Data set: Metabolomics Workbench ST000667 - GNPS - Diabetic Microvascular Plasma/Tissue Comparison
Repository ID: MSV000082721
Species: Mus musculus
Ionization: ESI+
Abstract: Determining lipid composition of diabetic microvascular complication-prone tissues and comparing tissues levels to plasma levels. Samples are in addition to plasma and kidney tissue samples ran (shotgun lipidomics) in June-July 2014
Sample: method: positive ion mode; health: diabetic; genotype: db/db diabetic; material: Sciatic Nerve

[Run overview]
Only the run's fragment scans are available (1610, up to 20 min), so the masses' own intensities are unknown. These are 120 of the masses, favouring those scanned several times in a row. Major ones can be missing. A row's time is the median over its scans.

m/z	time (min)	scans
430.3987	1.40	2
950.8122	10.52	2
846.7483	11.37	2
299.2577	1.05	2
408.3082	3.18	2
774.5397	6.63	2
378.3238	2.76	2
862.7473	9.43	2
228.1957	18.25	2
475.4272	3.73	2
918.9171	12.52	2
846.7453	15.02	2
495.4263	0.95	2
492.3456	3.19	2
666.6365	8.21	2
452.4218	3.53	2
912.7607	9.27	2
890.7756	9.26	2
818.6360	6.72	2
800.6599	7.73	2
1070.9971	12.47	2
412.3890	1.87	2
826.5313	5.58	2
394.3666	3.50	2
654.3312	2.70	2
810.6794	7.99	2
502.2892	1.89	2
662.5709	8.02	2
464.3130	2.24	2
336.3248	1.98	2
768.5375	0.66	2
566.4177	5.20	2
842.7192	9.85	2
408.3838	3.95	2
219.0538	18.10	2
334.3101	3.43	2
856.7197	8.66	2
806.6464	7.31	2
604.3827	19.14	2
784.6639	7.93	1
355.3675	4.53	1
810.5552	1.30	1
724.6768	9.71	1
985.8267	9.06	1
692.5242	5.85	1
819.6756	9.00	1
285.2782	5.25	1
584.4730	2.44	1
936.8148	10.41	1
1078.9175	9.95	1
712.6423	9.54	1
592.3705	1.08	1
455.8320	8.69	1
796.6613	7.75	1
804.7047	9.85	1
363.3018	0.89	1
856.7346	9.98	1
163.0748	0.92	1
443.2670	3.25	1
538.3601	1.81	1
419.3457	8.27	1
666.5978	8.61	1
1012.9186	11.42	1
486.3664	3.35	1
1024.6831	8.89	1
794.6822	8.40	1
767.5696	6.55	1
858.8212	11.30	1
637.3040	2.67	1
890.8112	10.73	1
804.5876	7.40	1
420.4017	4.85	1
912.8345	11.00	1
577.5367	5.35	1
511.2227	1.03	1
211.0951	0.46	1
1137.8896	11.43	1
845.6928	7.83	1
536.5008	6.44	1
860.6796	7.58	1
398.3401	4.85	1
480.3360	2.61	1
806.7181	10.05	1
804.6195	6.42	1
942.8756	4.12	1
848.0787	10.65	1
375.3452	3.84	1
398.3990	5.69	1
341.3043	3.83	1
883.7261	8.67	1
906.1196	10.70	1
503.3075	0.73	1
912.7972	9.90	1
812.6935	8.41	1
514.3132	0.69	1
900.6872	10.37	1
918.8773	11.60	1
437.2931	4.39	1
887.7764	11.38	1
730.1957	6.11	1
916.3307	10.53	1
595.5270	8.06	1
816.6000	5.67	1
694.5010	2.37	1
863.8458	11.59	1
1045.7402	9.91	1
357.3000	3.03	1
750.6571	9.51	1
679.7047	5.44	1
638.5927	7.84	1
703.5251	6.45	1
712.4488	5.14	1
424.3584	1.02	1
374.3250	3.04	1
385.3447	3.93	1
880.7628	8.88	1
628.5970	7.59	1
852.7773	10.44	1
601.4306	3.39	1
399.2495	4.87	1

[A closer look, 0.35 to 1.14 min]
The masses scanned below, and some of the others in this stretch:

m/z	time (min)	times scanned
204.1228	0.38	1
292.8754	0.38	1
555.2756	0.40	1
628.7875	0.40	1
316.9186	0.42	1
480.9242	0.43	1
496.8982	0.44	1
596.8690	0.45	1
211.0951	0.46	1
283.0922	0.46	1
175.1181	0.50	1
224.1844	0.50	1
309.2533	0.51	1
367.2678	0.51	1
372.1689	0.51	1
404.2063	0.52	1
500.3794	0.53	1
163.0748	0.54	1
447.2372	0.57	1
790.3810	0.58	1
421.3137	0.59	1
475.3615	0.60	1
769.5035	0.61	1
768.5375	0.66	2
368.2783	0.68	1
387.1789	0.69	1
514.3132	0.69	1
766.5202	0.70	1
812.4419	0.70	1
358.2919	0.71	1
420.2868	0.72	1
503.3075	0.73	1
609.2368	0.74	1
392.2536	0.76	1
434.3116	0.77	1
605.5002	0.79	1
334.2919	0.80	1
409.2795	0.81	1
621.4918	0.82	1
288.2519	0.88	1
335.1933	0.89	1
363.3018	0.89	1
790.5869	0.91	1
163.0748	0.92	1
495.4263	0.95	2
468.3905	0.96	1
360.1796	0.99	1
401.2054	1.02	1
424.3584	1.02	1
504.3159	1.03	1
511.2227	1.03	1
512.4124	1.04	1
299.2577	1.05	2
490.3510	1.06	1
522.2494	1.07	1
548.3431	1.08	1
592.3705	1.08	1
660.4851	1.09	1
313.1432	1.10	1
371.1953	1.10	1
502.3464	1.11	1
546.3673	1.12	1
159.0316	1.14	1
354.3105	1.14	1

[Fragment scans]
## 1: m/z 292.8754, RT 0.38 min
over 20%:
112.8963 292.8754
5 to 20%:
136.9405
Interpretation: Probably not a sample metabolite as such: salt cluster ion, C2H6O6ClPNaK2+. Confidence 0.97.

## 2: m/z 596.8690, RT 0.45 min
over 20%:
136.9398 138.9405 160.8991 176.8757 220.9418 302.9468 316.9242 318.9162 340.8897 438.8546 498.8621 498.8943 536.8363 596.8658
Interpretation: Reads as inorganic or metal-containing ion. Confidence 0.80.

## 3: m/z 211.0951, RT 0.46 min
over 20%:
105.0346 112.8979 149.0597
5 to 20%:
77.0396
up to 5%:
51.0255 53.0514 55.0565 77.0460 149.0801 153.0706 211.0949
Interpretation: Tentatively 2-(2-Hydroxyethoxy)ethyl benzoate, O=C(OCCOCCO)c1ccccc1 (C11H14O4, [M+H]+). Confidence 0.59. Likely class: Benzene and substituted derivatives.
Peaks:
211.0949 C11H15O4+ precursor
149.0597 C9H9O2+ (C2H6O2 lost)
105.0346 C7H5O+
77.0396 C6H5+
Possible structures for C11H14O4 [M+H]+ (probability):
0.59 2-(2-Hydroxyethoxy)ethyl benzoate, O=C(OCCOCCO)c1ccccc1
0.23 2-(methoxymethoxy)ethyl benzoate, COCOCCOC(=O)c1ccccc1
0.18 other

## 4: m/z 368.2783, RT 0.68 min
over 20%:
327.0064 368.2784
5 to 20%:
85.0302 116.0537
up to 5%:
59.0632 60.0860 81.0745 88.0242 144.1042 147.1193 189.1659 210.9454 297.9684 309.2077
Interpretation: The ion is C21H38NO4+.

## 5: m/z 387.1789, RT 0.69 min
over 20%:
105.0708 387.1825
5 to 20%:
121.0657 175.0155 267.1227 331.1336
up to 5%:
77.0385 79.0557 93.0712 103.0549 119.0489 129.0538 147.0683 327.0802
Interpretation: C22H27O6+; most likely C22H26O6 as [M+H]+. No structure assigned. Confidence 0.77.
Peaks:
387.1825 C22H27O6+ precursor
267.1227 C14H19O5+
121.0657 C8H9O+
119.0489 C8H7O+
105.0708 C8H9+
Possible structures for C22H26O6 [M+H]+ (probability):
0.51 Cc1ccc(C2OC3COC(c4ccc(C)cc4)OC3C(C(O)CO)O2)cc1
0.05 Cc1ccc(C2OCC(C(O)C(O)C3COC(c4ccc(C)cc4)O3)O2)cc1
0.44 other

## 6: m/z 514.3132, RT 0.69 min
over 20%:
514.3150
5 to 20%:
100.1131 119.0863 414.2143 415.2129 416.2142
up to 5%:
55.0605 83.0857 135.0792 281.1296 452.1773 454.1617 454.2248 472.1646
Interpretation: Low-mass fragments fit 119.0863 C9H11+, 100.1131 C6H14N+, 83.0857 C6H11+. No formula scored well. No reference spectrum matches.

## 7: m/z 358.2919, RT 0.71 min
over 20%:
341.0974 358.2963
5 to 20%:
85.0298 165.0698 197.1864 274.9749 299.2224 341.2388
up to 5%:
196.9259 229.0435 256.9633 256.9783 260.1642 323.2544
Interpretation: The ion is C20H40NO4+.

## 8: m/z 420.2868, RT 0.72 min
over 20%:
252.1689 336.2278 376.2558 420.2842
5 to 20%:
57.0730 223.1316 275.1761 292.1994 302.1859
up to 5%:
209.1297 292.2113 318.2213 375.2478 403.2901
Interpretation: Ion formula probably C23H38N3O4+. A better scan would help confirm this. Confidence 0.68.
Peaks:
420.2842 C23H38N3O4+ precursor
336.2278 C18H30N3O3+ (C5H8O lost)
302.1859 C17H24N3O2+
275.1761 C16H23N2O2+

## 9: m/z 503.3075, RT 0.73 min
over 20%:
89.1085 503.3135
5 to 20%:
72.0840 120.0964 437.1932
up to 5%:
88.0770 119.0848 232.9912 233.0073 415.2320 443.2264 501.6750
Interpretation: Low-mass fragments fit 89.1085 C4H13N2+, 88.0770 C4H10NO+. No formula scored well. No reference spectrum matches.

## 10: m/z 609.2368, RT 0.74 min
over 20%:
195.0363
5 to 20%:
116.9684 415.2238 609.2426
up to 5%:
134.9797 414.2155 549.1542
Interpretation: Formula candidates: C29H36F3N4O5S+ 0.11. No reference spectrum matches.

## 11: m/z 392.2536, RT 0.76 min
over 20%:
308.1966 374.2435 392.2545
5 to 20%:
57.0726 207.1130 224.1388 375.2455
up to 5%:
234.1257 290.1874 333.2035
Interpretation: C21H34N3O4+; most likely C21H33N3O4 as [M+H]+. No structure assigned. Confidence 0.74.
Peaks:
392.2545 C21H34N3O4+ precursor
374.2435 C21H32N3O3+ (H2O lost)
308.1966 C16H26N3O3+ (C5H8O lost)
290.1874 C16H24N3O2+
224.1388 C11H18N3O2+
207.1130 C11H15N2O2+
Possible structures for C21H33N3O4 [M+H]+ (probability):
0.19 CC(C)(C)C(=O)Nc1cc(NC(=O)C(C)(C)C)c(O)c(NC(=O)C(C)(C)C)c1 (in silico)
0.81 other

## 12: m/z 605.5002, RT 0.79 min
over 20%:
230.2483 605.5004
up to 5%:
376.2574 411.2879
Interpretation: Formula candidates: C40H65N2O2+ 0.16. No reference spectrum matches.

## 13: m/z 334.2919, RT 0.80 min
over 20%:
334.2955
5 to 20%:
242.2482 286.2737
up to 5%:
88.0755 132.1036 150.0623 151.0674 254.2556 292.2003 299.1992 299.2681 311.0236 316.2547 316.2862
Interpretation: C18H40NO4+; most likely C18H39NO4 as [M+H]+. No structure assigned. A better scan would help confirm this. Confidence 0.74.
Peaks:
334.2955 C18H40NO4+ precursor
316.2862 C18H38NO3+ (H2O lost)
286.2737 C17H36NO2+ (CH4O2 lost)
242.2482 C15H32NO+ (C3H8O3 lost)
88.0755 C4H10NO+
Possible structures for C18H39NO4 [M+H]+ (probability):
0.10 CCCCCCCCCCCC[N+]([O-])(CCO)CCOCCO (in silico)
0.10 3-[2,3-dihydroxypropyl(dodecyl)amino]propane-1,2-diol, CCCCCCCCCCCCN(CC(O)CO)CC(O)CO
0.80 other

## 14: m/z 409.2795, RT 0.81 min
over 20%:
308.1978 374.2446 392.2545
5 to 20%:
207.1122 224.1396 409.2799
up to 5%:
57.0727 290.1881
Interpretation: Appears at about the same time as scan 11, and together they fit one molecule, C21H33N3O4, as [M+H]+ there and [M+NH4]+ here. That would make the ion C21H37N4O4+.
Peaks:
409.2799 C21H37N4O4+ precursor
392.2545 C21H34N3O4+ (NH3 lost)
374.2446 C21H32N3O3+ (H2O + NH3 lost)
308.1978 C16H26N3O3+
224.1396 C11H18N3O2+
207.1122 C11H15N2O2+
Possible structures for C21H33N3O4 [M+NH4]+ (probability):
0.17 CC(C)(C)C(=O)Nc1cc(NC(=O)C(C)(C)C)c(O)c(NC(=O)C(C)(C)C)c1 (in silico)
0.83 other

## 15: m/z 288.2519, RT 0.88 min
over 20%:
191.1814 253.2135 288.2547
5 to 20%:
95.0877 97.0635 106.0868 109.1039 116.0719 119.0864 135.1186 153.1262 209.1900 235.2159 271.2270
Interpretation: The ion is C16H34NO3+. A better scan would help confirm this.

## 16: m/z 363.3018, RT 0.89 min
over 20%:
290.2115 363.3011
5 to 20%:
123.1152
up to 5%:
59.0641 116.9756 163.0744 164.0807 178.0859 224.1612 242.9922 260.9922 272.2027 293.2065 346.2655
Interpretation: Ion formula probably C22H39N2O2+. A better scan would help confirm this. Confidence 0.84.
Peaks:
363.3011 C22H39N2O2+ precursor
290.2115 C18H28NO2+ (C4H11N lost)
178.0859 C10H12NO2+

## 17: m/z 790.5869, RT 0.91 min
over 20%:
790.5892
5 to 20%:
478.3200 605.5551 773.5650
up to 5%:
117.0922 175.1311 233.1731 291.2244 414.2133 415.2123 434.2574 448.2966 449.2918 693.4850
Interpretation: Ion formula probably C39H84NO14+.

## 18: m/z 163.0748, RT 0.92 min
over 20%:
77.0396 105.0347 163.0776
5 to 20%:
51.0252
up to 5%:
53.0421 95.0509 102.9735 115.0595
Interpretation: Formula candidates: C10H11O2+ 0.89. If C10H11O2+: fragments: 105.0347 C7H5O+, 77.0396 C6H5+. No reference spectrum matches.

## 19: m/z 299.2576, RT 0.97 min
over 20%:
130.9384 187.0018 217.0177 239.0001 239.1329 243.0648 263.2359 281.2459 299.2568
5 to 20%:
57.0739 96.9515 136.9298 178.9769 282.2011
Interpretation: Ion formula probably C18H35O3+. Much of the strong signal is not assigned to this ion.

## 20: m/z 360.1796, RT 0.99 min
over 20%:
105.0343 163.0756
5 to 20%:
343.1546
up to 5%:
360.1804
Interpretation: [M+NH4]+ of C20H22O5; a weak lead is Di(propylene glycol) dibenzoate, CC(COCC(C)OC(=O)c1ccccc1)OC(=O)c1ccccc1 or something close to it. Confidence 0.58.
Peaks:
360.1804 C20H26NO5+ precursor
343.1546 C20H23O5+ (NH3 lost)
163.0756 C10H11O2+
105.0343 C7H5O+
Possible structures for C20H22O5 [M+NH4]+ (probability):
0.40 Di(propylene glycol) dibenzoate, CC(COCC(C)OC(=O)c1ccccc1)OC(=O)c1ccccc1
0.08 3-(3-benzoyloxypropoxy)propyl benzoate, O=C(OCCCOCCCOC(=O)c1ccccc1)c1ccccc1
0.04 2-(2-benzoyloxypropoxy)propyl benzoate, CC(COC(=O)c1ccccc1)OCC(C)OC(=O)c1ccccc1
0.03 2-(1-benzoyloxypropan-2-yloxy)propyl benzoate, CC(COC(=O)c1ccccc1)OC(C)COC(=O)c1ccccc1
0.45 other

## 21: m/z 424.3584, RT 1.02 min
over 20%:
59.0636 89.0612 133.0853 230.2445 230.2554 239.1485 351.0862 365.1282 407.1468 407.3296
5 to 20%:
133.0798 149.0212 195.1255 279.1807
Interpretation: The ion is C22H50NO6+. A better scan would help confirm this.

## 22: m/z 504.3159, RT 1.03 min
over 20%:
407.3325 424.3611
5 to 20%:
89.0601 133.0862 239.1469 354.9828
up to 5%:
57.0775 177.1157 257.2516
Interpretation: Mass differences fit SO3 to 424.3611. Low-mass fragments fit 89.0601 C4H9O2+. Formula candidates: C26H50NO4S2+ 0.30. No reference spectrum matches.

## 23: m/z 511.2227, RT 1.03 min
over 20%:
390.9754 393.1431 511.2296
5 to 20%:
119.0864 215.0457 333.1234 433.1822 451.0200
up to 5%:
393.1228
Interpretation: Mass differences fit C6H6 to 433.1822. Low-mass fragments fit 119.0864 C9H11+. No formula scored well. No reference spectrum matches.

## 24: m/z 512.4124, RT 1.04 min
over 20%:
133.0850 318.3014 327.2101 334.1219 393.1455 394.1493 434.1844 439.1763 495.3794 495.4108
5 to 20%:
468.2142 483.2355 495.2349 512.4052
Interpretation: The ion is C26H58NO8+. A better scan would help confirm this.

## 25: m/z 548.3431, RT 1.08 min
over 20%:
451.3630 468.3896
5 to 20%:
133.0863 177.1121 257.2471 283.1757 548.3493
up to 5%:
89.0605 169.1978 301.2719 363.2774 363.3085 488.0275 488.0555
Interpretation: Ion formula probably C24H54NO10S+.

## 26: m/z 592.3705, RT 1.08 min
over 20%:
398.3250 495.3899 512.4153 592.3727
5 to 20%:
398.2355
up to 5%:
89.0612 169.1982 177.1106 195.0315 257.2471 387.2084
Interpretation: Ion formula probably C26H58NO11S+.

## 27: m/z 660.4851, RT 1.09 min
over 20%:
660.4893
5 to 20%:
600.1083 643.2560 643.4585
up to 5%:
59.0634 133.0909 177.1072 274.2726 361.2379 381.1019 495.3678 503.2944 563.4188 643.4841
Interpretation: Ion formula probably C32H70NO12+. The call may need more than this one scan.

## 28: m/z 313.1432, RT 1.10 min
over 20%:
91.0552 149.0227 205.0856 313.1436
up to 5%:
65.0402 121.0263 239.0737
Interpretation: Likely Benzyl butyl phthalate, CCCCOC(=O)c1ccccc1C(=O)OCc1ccccc1 or a close isomer (C19H20O4, [M+H]+). Confidence 0.81. Likely class: Benzene and substituted derivatives.
Peaks:
313.1436 C19H21O4+ precursor
205.0856 C12H13O3+
149.0227 C8H5O3+
91.0552 C7H7+
Possible structures for C19H20O4 [M+H]+ (probability):
0.45 Benzyl butyl phthalate, CCCCOC(=O)c1ccccc1C(=O)OCc1ccccc1
0.55 other

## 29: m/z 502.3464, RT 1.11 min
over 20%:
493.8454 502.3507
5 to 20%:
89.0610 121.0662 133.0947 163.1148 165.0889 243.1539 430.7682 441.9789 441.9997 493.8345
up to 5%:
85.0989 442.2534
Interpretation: Low-mass fragments fit 121.0662 C8H9O+, 89.0610 C4H9O2+. Often a marker: 89.0610 (polyethylene glycol unit); isomers are possible. No formula scored well. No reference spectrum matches.

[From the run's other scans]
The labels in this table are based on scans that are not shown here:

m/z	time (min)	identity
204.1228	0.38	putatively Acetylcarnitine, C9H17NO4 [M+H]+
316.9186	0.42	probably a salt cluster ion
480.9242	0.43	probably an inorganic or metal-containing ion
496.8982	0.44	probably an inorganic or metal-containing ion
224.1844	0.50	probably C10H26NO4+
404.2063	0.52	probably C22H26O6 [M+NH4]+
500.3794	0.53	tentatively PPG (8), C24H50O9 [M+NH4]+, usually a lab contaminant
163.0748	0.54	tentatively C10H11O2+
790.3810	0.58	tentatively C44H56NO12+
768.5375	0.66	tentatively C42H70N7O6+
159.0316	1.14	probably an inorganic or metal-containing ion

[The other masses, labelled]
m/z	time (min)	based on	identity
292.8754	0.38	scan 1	probably a salt cluster ion
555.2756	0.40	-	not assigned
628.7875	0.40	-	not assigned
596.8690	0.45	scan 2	probably an inorganic or metal-containing ion
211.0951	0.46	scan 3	tentatively 2-(2-Hydroxyethoxy)ethyl benzoate, C11H14O4 [M+H]+, usually a lab contaminant
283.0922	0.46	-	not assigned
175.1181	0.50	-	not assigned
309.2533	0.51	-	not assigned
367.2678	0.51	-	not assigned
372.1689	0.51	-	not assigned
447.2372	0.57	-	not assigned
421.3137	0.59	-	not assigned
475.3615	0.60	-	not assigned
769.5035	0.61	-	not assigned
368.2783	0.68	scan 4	probably C21H38NO4+
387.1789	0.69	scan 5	probably C22H26O6 [M+H]+
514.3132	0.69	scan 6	not assigned
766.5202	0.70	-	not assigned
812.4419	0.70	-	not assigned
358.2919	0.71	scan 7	probably C20H40NO4+
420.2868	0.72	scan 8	tentatively C23H38N3O4+
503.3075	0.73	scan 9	not assigned
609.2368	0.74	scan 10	not assigned
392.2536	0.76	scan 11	probably C21H33N3O4 [M+H]+
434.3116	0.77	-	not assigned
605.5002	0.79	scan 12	not assigned
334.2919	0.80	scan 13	probably C18H39NO4 [M+H]+
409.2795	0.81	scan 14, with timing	probably [M+NH4]+ of the molecule that gives 392.2536 (C21H33N3O4)
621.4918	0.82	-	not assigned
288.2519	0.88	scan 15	probably C16H34NO3+
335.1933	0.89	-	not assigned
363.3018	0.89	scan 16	tentatively C22H39N2O2+
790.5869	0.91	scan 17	tentatively C39H84NO14+
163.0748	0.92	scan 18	not assigned
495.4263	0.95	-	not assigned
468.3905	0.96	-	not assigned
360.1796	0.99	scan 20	tentatively Di(propylene glycol) dibenzoate or an isomer, C20H22O5 [M+NH4]+, usually a lab contaminant
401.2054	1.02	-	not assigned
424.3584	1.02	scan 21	probably C22H50NO6+
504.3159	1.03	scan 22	not assigned
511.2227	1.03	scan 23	not assigned
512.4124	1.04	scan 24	probably C26H58NO8+
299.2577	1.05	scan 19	tentatively C18H35O3+ (the spectrum may be mixed)
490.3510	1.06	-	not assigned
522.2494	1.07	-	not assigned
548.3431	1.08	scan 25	tentatively C24H54NO10S+
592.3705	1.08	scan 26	tentatively C26H58NO11S+
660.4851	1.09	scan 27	tentatively C32H70NO12+
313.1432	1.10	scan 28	likely Benzyl butyl phthalate or an isomer, C19H20O4 [M+H]+, usually a lab contaminant
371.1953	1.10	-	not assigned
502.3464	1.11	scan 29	not assigned
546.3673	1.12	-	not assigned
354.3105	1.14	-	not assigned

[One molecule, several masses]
- At 0.76 min, 2 masses probably come from one molecule, C21H33N3O4: 392.2536 [M+H]+ and 409.2795 [M+NH4]+.